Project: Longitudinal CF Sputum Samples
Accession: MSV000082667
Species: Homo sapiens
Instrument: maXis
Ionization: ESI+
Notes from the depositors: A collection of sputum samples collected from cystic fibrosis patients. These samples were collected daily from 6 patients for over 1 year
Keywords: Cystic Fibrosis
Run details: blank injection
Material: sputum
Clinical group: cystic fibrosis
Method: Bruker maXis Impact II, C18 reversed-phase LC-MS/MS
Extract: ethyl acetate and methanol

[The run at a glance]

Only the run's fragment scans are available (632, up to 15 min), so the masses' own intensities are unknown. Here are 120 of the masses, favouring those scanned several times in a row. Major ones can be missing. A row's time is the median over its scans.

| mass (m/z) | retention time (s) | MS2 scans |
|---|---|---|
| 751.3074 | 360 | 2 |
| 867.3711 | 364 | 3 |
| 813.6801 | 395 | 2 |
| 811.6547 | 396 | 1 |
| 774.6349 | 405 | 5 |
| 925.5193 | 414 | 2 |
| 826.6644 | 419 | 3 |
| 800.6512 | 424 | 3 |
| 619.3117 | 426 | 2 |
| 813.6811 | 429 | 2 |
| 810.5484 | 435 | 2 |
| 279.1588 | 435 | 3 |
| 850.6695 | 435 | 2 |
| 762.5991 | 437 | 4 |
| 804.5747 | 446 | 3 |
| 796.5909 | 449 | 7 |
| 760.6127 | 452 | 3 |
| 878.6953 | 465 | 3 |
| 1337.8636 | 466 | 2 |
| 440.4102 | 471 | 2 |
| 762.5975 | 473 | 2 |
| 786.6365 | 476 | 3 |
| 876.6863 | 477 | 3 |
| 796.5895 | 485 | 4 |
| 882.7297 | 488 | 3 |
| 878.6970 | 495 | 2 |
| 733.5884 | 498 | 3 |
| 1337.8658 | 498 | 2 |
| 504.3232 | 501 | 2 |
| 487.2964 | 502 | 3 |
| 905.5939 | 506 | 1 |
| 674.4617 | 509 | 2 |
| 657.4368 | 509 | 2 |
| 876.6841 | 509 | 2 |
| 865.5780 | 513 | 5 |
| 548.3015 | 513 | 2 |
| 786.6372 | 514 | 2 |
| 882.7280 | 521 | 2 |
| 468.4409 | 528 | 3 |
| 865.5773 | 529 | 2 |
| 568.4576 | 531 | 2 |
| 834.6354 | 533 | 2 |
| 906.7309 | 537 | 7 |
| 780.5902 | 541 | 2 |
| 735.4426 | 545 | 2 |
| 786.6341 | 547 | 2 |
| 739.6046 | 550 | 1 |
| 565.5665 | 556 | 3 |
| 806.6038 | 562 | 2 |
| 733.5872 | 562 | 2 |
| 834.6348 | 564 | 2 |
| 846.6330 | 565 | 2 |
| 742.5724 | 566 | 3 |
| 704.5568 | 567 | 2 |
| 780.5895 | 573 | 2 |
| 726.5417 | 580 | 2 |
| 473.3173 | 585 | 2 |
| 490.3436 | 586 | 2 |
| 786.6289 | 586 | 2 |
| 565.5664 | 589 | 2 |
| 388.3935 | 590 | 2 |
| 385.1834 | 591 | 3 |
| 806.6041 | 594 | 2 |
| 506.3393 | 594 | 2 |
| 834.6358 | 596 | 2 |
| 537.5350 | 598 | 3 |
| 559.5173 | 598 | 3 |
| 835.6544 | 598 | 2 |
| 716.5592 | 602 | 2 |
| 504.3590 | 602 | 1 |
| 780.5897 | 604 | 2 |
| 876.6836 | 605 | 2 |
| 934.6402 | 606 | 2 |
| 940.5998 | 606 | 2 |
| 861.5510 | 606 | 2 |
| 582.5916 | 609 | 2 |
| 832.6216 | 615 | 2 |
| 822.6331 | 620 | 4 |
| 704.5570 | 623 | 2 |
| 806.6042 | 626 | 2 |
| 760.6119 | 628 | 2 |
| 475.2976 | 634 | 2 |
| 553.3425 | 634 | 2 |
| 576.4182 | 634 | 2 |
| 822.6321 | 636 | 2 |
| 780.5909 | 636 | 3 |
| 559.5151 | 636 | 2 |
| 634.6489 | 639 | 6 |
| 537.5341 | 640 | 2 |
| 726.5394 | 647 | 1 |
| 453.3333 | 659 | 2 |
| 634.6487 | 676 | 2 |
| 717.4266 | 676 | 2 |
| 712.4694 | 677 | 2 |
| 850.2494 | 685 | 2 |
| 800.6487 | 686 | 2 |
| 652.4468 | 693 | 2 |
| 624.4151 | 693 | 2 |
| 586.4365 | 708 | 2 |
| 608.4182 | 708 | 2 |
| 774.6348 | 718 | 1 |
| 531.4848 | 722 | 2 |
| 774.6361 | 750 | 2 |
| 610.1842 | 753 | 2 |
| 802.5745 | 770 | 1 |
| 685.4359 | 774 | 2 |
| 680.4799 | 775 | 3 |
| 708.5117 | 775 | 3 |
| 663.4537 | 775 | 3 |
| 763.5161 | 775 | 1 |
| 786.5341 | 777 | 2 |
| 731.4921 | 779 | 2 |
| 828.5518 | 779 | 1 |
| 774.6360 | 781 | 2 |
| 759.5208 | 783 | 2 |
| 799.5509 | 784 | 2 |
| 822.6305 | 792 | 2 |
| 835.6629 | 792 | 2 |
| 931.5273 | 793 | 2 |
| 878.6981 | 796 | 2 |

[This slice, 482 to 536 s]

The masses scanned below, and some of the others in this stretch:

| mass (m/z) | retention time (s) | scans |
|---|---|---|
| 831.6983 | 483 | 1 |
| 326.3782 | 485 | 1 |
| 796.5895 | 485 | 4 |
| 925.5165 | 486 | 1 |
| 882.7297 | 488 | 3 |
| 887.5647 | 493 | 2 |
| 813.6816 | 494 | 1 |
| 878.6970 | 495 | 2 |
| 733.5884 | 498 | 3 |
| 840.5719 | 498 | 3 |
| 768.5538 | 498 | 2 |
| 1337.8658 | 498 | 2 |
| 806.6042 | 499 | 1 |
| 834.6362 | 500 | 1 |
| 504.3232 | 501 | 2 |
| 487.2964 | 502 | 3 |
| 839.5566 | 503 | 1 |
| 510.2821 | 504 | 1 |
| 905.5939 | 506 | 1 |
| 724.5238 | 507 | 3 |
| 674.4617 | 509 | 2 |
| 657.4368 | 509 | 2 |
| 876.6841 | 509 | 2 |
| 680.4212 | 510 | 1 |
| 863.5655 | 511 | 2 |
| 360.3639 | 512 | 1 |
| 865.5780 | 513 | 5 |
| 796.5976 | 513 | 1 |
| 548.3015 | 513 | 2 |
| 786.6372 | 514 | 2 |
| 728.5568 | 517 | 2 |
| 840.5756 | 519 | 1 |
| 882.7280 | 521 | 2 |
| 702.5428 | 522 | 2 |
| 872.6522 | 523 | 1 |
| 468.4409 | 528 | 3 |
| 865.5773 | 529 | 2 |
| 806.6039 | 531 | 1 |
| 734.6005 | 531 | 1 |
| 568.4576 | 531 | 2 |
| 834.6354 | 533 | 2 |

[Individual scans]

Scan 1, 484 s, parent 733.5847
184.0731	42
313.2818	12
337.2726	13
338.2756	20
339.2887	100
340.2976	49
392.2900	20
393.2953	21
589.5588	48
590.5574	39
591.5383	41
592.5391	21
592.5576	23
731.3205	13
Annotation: Ion formula probably C40H82N2O7P+.
Fragment ions:
  313.2818 C18H37N2O2+
  337.2726 C21H37O3+
  340.2976 C24H38N+
  392.2900 C20H43NO4P+
  590.5574 C35H77NO3P+
  592.5391 C34H75NO4P+

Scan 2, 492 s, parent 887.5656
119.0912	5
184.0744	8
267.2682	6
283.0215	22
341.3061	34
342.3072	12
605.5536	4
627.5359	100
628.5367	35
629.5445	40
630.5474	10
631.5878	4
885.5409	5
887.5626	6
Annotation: C47H84O13P+; most likely C47H83O13P as [M+H]+. No structure assigned. Estimated probability 0.95.
Fragment ions:
  267.2682 C18H35O+
  341.3061 C21H41O3+
  605.5536 C39H73O4+
  627.5359 C41H71O4+
  887.5626 C47H84O13P+ (precursor)

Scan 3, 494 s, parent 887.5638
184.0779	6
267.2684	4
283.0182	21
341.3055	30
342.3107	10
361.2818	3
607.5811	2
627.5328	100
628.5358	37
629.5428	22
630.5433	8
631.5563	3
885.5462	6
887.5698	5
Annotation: C47H84O13P+; most likely C47H83O13P as [M+H]+. No structure assigned. Estimated probability 0.95.
Fragment ions:
  283.0182 C8H12O9P+
  341.3055 C21H41O3+
  627.5328 C41H71O4+
  887.5698 C47H84O13P+ (precursor)

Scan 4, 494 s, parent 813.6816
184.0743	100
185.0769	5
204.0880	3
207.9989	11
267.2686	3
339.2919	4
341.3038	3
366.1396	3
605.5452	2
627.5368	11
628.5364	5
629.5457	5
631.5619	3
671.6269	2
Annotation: [M+H]+ of SM 42:2;O2, C47H93N2O6P (rule-based lipid annotation).
Fragment ions:
  207.9989 C5H7NO6P+

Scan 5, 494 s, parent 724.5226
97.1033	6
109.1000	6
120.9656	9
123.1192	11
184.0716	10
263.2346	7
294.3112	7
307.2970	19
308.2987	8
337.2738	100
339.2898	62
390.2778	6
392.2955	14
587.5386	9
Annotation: Ion formula probably C41H75NO7P+.
Fragment ions:
  109.1000 C8H13+
  263.2346 C18H31O+
  307.2970 C21H39O+
  337.2738 C21H37O3+
  339.2898 C21H39O3+
  392.2955 C27H38NO+
  587.5386 C39H71O3+

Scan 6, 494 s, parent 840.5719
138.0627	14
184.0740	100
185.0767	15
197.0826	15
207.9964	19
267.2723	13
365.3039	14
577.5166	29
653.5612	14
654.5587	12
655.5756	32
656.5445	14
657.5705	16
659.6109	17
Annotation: Ion formula probably C46H83NO10P+. Estimated probability 0.74.
Fragment ions:
  365.3039 C23H41O3+
  577.5166 C37H69O4+
  653.5612 C40H78O4P+
  654.5587 C39H77NO4P+
  655.5756 C40H80O4P+

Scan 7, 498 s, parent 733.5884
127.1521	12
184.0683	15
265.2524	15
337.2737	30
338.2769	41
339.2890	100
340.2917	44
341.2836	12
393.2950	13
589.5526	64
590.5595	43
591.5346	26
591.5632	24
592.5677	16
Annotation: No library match. No formula scored well. Mass differences fit C2H8NO4P to 592.5677.

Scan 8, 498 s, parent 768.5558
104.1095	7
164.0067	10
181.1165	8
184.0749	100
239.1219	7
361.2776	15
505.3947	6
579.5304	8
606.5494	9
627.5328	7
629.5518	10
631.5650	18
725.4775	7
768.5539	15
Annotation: Ion formula probably C43H79NO8P+. Estimated probability 0.81.
Fragment ions:
  579.5304 C37H71O4+
  627.5328 C41H71O4+
  629.5518 C41H73O4+
  631.5650 C41H75O4+
  768.5539 C43H79NO8P+ (precursor)

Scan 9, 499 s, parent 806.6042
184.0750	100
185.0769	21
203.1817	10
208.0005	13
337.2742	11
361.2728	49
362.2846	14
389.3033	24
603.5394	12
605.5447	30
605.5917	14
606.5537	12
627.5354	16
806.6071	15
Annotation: Ion formula probably C47H85NO7P+. Estimated probability 0.57.
Fragment ions:
  337.2742 C21H37O3+
  361.2728 C23H37O3+
  362.2846 C26H36N+
  389.3033 C25H41O3+
  627.5354 C41H71O4+
  806.6071 C47H85NO7P+ (precursor)

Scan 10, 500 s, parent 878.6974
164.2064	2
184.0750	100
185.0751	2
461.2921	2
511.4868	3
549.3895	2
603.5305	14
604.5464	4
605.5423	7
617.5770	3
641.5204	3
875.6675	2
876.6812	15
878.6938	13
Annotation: Lipid: PC O-44:5 (C52H96NO7P, [M+H]+).

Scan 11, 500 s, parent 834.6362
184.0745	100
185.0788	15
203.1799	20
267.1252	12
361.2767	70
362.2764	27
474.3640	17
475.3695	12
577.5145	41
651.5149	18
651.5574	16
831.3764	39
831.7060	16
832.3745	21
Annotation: The ion is best explained as C49H89NO7P+.
Fragment ions:
  203.1799 C15H23+

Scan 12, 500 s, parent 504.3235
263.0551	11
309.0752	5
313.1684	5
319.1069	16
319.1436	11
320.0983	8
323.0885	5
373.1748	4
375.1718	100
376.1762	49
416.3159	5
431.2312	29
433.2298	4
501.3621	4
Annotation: Ion formula probably C29H47NO4P+. This ion alone may not settle the call. Estimated probability 0.81.
Fragment ions:
  319.1069 C17H20O4P+
  319.1436 C18H24O3P+
  375.1718 C21H28O4P+
  431.2312 C25H36O4P+ loss of C4H11N

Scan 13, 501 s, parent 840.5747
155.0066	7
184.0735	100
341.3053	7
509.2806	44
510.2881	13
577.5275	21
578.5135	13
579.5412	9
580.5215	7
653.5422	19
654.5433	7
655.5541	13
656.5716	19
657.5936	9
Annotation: Probably PS 40:4, C46H82NO10P, as [M+H]+. Estimated probability 0.74.
Fragment ions:
  341.3053 C21H41O3+
  578.5135 C36H68NO4+
  656.5716 C39H79NO4P+

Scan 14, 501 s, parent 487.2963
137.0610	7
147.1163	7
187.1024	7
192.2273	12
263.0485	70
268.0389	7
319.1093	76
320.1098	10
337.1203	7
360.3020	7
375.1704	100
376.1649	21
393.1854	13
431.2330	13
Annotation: C29H44O4P+; most likely C29H43O4P as [M+H]+. No structure assigned. Estimated probability 0.91.
Possible structures for C29H43O4P [M+H]+ (probability):
  CC(C)(C)c1cc2c(c(C(C)(C)C)c1)OP(=O)(O)Oc1c(cc(C(C)(C)C)cc1C(C)(C)C)C2: 0.49
  CC(C)(C)c1ccc2c(C(C)(C)C)c1Cc1c(C(C)(C)C)ccc(c1C(C)(C)C)OP(=O)(O)O2: 0.04
  COP1(=O)Oc2c(cc(C(C)(C)C)cc2C(C)(C)C)-c2cc(C(C)(C)C)cc(C(C)(C)C)c2O1: 0.04
  CC(C)(C)c1cc2c(c(C(C)(C)C)c1)Cc1c(cc(C(C)(C)C)cc1C(C)(C)C)OP(=O)(O)O2: 0.04
  something else: 0.39
Fragment ions:
  147.1163 C11H15+
  319.1093 C17H20O4P+
  375.1704 C21H28O4P+
  431.2330 C25H36O4P+ loss of C4H8

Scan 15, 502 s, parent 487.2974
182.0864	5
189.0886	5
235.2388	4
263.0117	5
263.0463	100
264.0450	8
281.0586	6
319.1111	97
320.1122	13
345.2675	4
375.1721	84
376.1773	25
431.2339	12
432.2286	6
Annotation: C29H44O4P+; most likely C29H43O4P as [M+H]+. No structure assigned. Estimated probability 0.83.
Possible structures for C29H43O4P [M+H]+ (probability):
  CC(C)(C)c1cc2c(c(C(C)(C)C)c1)OP(=O)(O)Oc1c(cc(C(C)(C)C)cc1C(C)(C)C)C2: 0.49
  something else: 0.51
Fragment ions:
  319.1111 C17H20O4P+
  375.1721 C21H28O4P+
  431.2339 C25H36O4P+ loss of C4H8

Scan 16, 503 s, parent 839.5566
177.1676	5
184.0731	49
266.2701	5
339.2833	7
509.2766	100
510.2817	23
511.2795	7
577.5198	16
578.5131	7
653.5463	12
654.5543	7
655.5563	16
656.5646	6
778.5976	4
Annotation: Tentatively the lipid PS 39:6 (C45H76NO10P, [M+NH4]+). A better scan would help confirm this. Estimated probability 0.61.
Fragment ions:
  578.5131 C36H68NO4+
  654.5543 C39H77NO4P+

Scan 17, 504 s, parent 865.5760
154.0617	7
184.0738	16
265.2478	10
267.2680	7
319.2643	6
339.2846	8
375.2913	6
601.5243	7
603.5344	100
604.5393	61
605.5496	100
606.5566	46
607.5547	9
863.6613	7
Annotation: Probably PI 36:1, C45H85O13P, as [M+H]+. Estimated probability 0.74.
Fragment ions:
  267.2680 C18H35O+
  319.2643 C21H35O2+
  375.2913 C24H39O3+
  603.5344 C39H71O4+
  605.5496 C39H73O4+

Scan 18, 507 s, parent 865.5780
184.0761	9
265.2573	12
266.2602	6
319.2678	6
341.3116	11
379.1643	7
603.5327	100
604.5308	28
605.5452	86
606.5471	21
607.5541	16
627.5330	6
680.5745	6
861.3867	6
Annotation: Ion formula probably C45H86O13P+. Estimated probability 0.63.
Fragment ions:
  379.1643 C20H28O5P+
  603.5327 C39H71O4+

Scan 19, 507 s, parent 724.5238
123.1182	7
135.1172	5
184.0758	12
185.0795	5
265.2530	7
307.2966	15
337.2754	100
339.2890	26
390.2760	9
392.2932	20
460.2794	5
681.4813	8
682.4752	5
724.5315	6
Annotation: C41H75NO7P+; most likely C41H74NO7P as [M+H]+. No structure assigned. A better scan would help confirm this. Estimated probability 0.73.
Fragment ions:
  135.1172 C10H15+
  265.2530 C18H33O+
  307.2966 C21H39O+
  339.2890 C21H39O3+
  460.2794 C23H43NO6P+
  681.4813 C39H70O7P+ loss of C2H5N
  682.4752 C38H69NO7P+ loss of C3H6
  724.5315 C41H75NO7P+ (precursor)

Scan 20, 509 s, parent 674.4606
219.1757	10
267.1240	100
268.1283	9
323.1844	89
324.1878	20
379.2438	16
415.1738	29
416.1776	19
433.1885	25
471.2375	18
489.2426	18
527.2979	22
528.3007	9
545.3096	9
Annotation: Ion formula probably C39H64NO8+. Estimated probability 0.78.
Fragment ions:
  219.1757 C15H23O+
  323.1844 C18H27O5+
  379.2438 C22H35O5+
  433.1885 C23H29O8+
  489.2426 C27H37O8+
  545.3096 C31H45O8+

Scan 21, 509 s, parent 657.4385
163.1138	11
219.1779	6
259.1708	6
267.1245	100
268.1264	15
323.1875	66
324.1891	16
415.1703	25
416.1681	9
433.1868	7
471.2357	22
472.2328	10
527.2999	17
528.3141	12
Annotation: Tentatively CC(C)(C)c1cc(CCC(=O)OCC(CO)(CO)COC(=O)CCc2cc(C(C)(C)C)c(O)c(C(C)(C)C)c2)cc(C(C)(C)C)c1O or a related isomer (C39H60O8, [M+H]+). Estimated probability 0.52.
Possible structures for C39H60O8 [M+H]+ (probability):
  CC(C)(C)c1cc(CCC(=O)OCC(CO)(CO)COC(=O)CCc2cc(C(C)(C)C)c(O)c(C(C)(C)C)c2)cc(C(C)(C)C)c1O: 0.48
  CC(C)(C)c1cc(CCC(=O)OCC(C)(COC(=O)CCc2cc(C(C)(C)C)c(O)c(C(C)(C)C)c2)C(O)O)cc(C(C)(C)C)c1O: 0.07
  something else: 0.45
Fragment ions:
  259.1708 C17H23O2+
  267.1245 C14H19O5+
  415.1703 C23H27O7+
  433.1868 C23H29O8+
  471.2357 C27H35O7+
  527.2999 C31H43O7+

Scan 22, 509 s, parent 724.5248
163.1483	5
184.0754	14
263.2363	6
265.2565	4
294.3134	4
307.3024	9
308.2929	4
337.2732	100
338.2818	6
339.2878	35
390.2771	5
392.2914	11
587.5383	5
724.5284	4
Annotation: C41H75NO7P+; most likely C41H74NO7P as [M+H]+. No structure assigned. A better scan would help confirm this. Estimated probability 0.77.
Fragment ions:
  163.1483 C12H19+
  263.2363 C18H31O+
  337.2732 C21H37O3+
  339.2878 C21H39O3+
  587.5383 C39H71O3+
  724.5284 C41H75NO7P+ (precursor)

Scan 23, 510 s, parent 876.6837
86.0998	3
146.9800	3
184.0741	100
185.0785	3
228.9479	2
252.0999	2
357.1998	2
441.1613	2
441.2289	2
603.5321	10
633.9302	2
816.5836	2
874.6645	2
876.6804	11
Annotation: Probably PC O-44:6, C52H94NO7P, as [M+H]+. Estimated probability 0.74.
Fragment ions:
  603.5321 C39H71O4+
  876.6804 C52H95NO7P+ (precursor)

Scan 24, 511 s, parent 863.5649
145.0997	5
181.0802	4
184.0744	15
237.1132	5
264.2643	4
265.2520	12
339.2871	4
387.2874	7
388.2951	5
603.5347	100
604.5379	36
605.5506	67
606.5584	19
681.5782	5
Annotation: C45H84O13P+; most likely C45H83O13P as [M+H]+. No structure assigned. Estimated probability 0.74.
Fragment ions:
  145.0997 C11H13+
  237.1132 C13H17O4+
  265.2520 C18H33O+
  339.2871 C21H39O3+
  387.2874 C25H39O3+
  603.5347 C39H71O4+
  605.5506 C39H73O4+

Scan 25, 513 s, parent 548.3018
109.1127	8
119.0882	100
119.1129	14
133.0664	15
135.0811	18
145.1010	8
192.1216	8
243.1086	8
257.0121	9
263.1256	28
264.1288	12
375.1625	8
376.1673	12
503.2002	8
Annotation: Ion formula probably C34H38N5O2+. A better scan would help confirm this. Much of the strong signal is not assigned to this ion.

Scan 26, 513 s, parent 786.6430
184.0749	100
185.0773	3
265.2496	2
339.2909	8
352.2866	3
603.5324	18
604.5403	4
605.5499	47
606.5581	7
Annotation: Ion formula probably C45H89NO7P+. Estimated probability 0.58.
Fragment ions:
  603.5324 C39H71O4+
  605.5499 C39H73O4+

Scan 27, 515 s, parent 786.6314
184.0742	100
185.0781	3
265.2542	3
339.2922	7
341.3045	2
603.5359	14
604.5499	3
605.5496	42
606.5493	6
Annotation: Level 4: C45H89NO7P+.
Fragment ions:
  603.5359 C39H71O4+
  605.5496 C39H73O4+

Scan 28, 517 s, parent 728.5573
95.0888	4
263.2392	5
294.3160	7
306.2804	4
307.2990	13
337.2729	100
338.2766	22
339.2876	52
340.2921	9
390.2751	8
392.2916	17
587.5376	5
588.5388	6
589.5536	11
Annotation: Ion formula C41H79NO7P+; adduct and structure open. Estimated probability 1.00.
Fragment ions:
  294.3160 C20H40N+
  306.2804 C20H36NO+
  307.2990 C21H39O+
  337.2729 C21H37O3+
  339.2876 C21H39O3+
  587.5376 C39H71O3+
  589.5536 C39H73O3+

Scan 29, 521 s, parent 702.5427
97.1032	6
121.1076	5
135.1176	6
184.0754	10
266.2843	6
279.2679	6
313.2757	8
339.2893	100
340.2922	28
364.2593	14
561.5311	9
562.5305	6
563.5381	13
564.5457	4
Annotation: Ion formula C39H77NO7P+; adduct and structure open. Estimated probability 1.00. Class: Glycerophospholipids.
Fragment ions:
  135.1176 C10H15+
  266.2843 C18H36N+
  279.2679 C19H35O+
  339.2893 C21H39O3+
  561.5311 C34H74O3P+
  562.5305 C33H73NO3P+
  563.5381 C37H71O3+

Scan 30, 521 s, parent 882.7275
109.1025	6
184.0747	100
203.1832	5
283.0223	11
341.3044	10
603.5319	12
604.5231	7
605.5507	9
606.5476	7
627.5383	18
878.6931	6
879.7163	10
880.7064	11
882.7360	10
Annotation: ether phosphatidylcholine; PC O-44:3; C52H100NO7P; [M+H]+.
Fragment ions:
  341.3044 C21H41O3+
  603.5319 C39H71O4+
  605.5507 C39H73O4+
  882.7360 C52H101NO7P+ (precursor)

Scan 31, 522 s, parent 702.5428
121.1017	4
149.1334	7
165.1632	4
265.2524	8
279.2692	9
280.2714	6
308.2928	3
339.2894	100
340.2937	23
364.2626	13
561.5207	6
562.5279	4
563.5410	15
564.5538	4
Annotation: C39H77NO7P+; most likely C39H76NO7P as [M+H]+. No structure assigned. Estimated probability 0.94.
Fragment ions:
  121.1017 C9H13+
  149.1334 C11H17+
  165.1632 C12H21+
  265.2524 C18H33O+
  279.2692 C19H35O+
  339.2894 C21H39O3+
  561.5207 C37H69O3+
  563.5410 C37H71O3+

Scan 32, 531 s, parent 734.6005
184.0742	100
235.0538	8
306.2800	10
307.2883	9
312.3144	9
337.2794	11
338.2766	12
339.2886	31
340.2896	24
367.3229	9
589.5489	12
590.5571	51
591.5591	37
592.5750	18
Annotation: Level 3: PC O-33:0 | C41H84NO7P | [M+H]+.
Fragment ions:
  306.2800 C20H36NO+
  339.2886 C21H39O3+
  590.5571 C35H77NO3P+

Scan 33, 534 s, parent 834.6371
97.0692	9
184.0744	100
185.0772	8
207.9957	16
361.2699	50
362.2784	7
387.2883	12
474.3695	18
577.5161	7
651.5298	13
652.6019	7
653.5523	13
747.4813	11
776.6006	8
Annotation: Formula only (level 4): ion C49H89NO7P+; adduct uncertain.
Fragment ions:
  361.2699 C23H37O3+
  362.2784 C19H41NO3P+
  387.2883 C25H39O3+
  474.3695 C26H53NO4P+
  577.5161 C37H69O4+
  652.6019 C44H78NO2+

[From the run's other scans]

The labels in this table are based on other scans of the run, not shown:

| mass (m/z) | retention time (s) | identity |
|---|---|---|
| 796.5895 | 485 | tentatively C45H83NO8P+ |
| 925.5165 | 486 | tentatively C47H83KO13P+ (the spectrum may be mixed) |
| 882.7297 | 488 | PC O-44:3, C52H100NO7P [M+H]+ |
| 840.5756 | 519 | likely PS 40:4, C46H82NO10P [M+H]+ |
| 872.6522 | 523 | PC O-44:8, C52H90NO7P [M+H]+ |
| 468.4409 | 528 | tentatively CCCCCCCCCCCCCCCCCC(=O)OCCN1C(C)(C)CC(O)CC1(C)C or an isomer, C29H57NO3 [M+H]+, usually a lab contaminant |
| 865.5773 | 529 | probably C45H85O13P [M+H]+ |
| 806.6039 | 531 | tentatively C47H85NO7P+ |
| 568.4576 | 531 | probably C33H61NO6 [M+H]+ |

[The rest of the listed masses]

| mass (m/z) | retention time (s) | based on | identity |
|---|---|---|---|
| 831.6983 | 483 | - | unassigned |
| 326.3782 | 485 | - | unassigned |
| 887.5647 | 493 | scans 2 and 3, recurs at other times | probably C47H83O13P [M+H]+ (perhaps background, or a peak's tail) |
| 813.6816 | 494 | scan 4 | SM 42:2;O2, C47H93N2O6P [M+H]+ |
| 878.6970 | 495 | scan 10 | PC O-44:5, C52H96NO7P [M+H]+ |
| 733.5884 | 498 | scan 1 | tentatively C40H82N2O7P+ |
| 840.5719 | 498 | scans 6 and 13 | likely PS 40:4, C46H82NO10P [M+H]+ |
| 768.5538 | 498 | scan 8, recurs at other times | tentatively C43H79NO8P+ (perhaps background, or a peak's tail) |
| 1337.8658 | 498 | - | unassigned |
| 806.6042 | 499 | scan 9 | tentatively C47H85NO7P+ |
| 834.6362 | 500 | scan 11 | C49H89NO7P+ |
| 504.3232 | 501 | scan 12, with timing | probably [M+NH4]+ of the molecule that gives 487.2964 (C29H43O4P) |
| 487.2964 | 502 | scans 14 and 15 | probably C29H43O4P [M+H]+ |
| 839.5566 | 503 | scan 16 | tentatively PS 39:6, C45H76NO10P [M+NH4]+ |
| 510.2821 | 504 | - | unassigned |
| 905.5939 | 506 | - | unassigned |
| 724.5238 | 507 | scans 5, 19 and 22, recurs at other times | probably C41H74NO7P [M+H]+ (perhaps background, or a peak's tail) |
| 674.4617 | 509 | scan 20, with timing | probably [M+NH4]+ of the molecule that gives 657.4368 (C39H60O8), usually a lab contaminant |
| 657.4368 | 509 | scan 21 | tentatively CC(C)(C)c1cc(CCC(=O)OCC(CO)(CO)COC(=O)CCc2cc(C(C)(C)C)c(O)c(C(C)(C)C)c2)cc(C(C)(C)C)c1O or an isomer, C39H60O8 [M+H]+, usually a lab contaminant |
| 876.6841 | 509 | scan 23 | likely PC O-44:6, C52H94NO7P [M+H]+ |
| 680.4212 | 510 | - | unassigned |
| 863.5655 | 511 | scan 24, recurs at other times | probably C45H83O13P [M+H]+ (perhaps background, or a peak's tail) |
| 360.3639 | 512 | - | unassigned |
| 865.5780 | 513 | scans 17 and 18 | likely PI 36:1, C45H85O13P [M+H]+ |
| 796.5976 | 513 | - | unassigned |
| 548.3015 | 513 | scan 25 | tentatively C34H38N5O2+ (the spectrum may be mixed) |
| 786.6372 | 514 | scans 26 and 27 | tentatively C45H89NO7P+ |
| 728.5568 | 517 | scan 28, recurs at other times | C41H79NO7P+ (perhaps background, or a peak's tail) |
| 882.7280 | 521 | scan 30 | PC O-44:3, C52H100NO7P [M+H]+ |
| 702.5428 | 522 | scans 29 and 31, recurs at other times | probably C39H76NO7P [M+H]+ (perhaps background, or a peak's tail) |
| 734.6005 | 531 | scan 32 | PC O-33:0, C41H84NO7P [M+H]+ |
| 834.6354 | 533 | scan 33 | C49H89NO7P+ |

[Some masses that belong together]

- At 502 s, 2 masses probably come from one molecule, C29H43O4P: 487.2964 [M+H]+ and 504.3232 [M+NH4]+.
- At 509 s, 2 masses probably come from one molecule, tentatively CC(C)(C)c1cc(CCC(=O)OCC(CO)(CO)COC(=O)CCc2cc(C(C)(C)C)c(O)c(C(C)(C)C)c2)cc(C(C)(C)C)c1O or an isomer (C39H60O8), usually a lab contaminant: 657.4368 [M+H]+ and 674.4617 [M+NH4]+.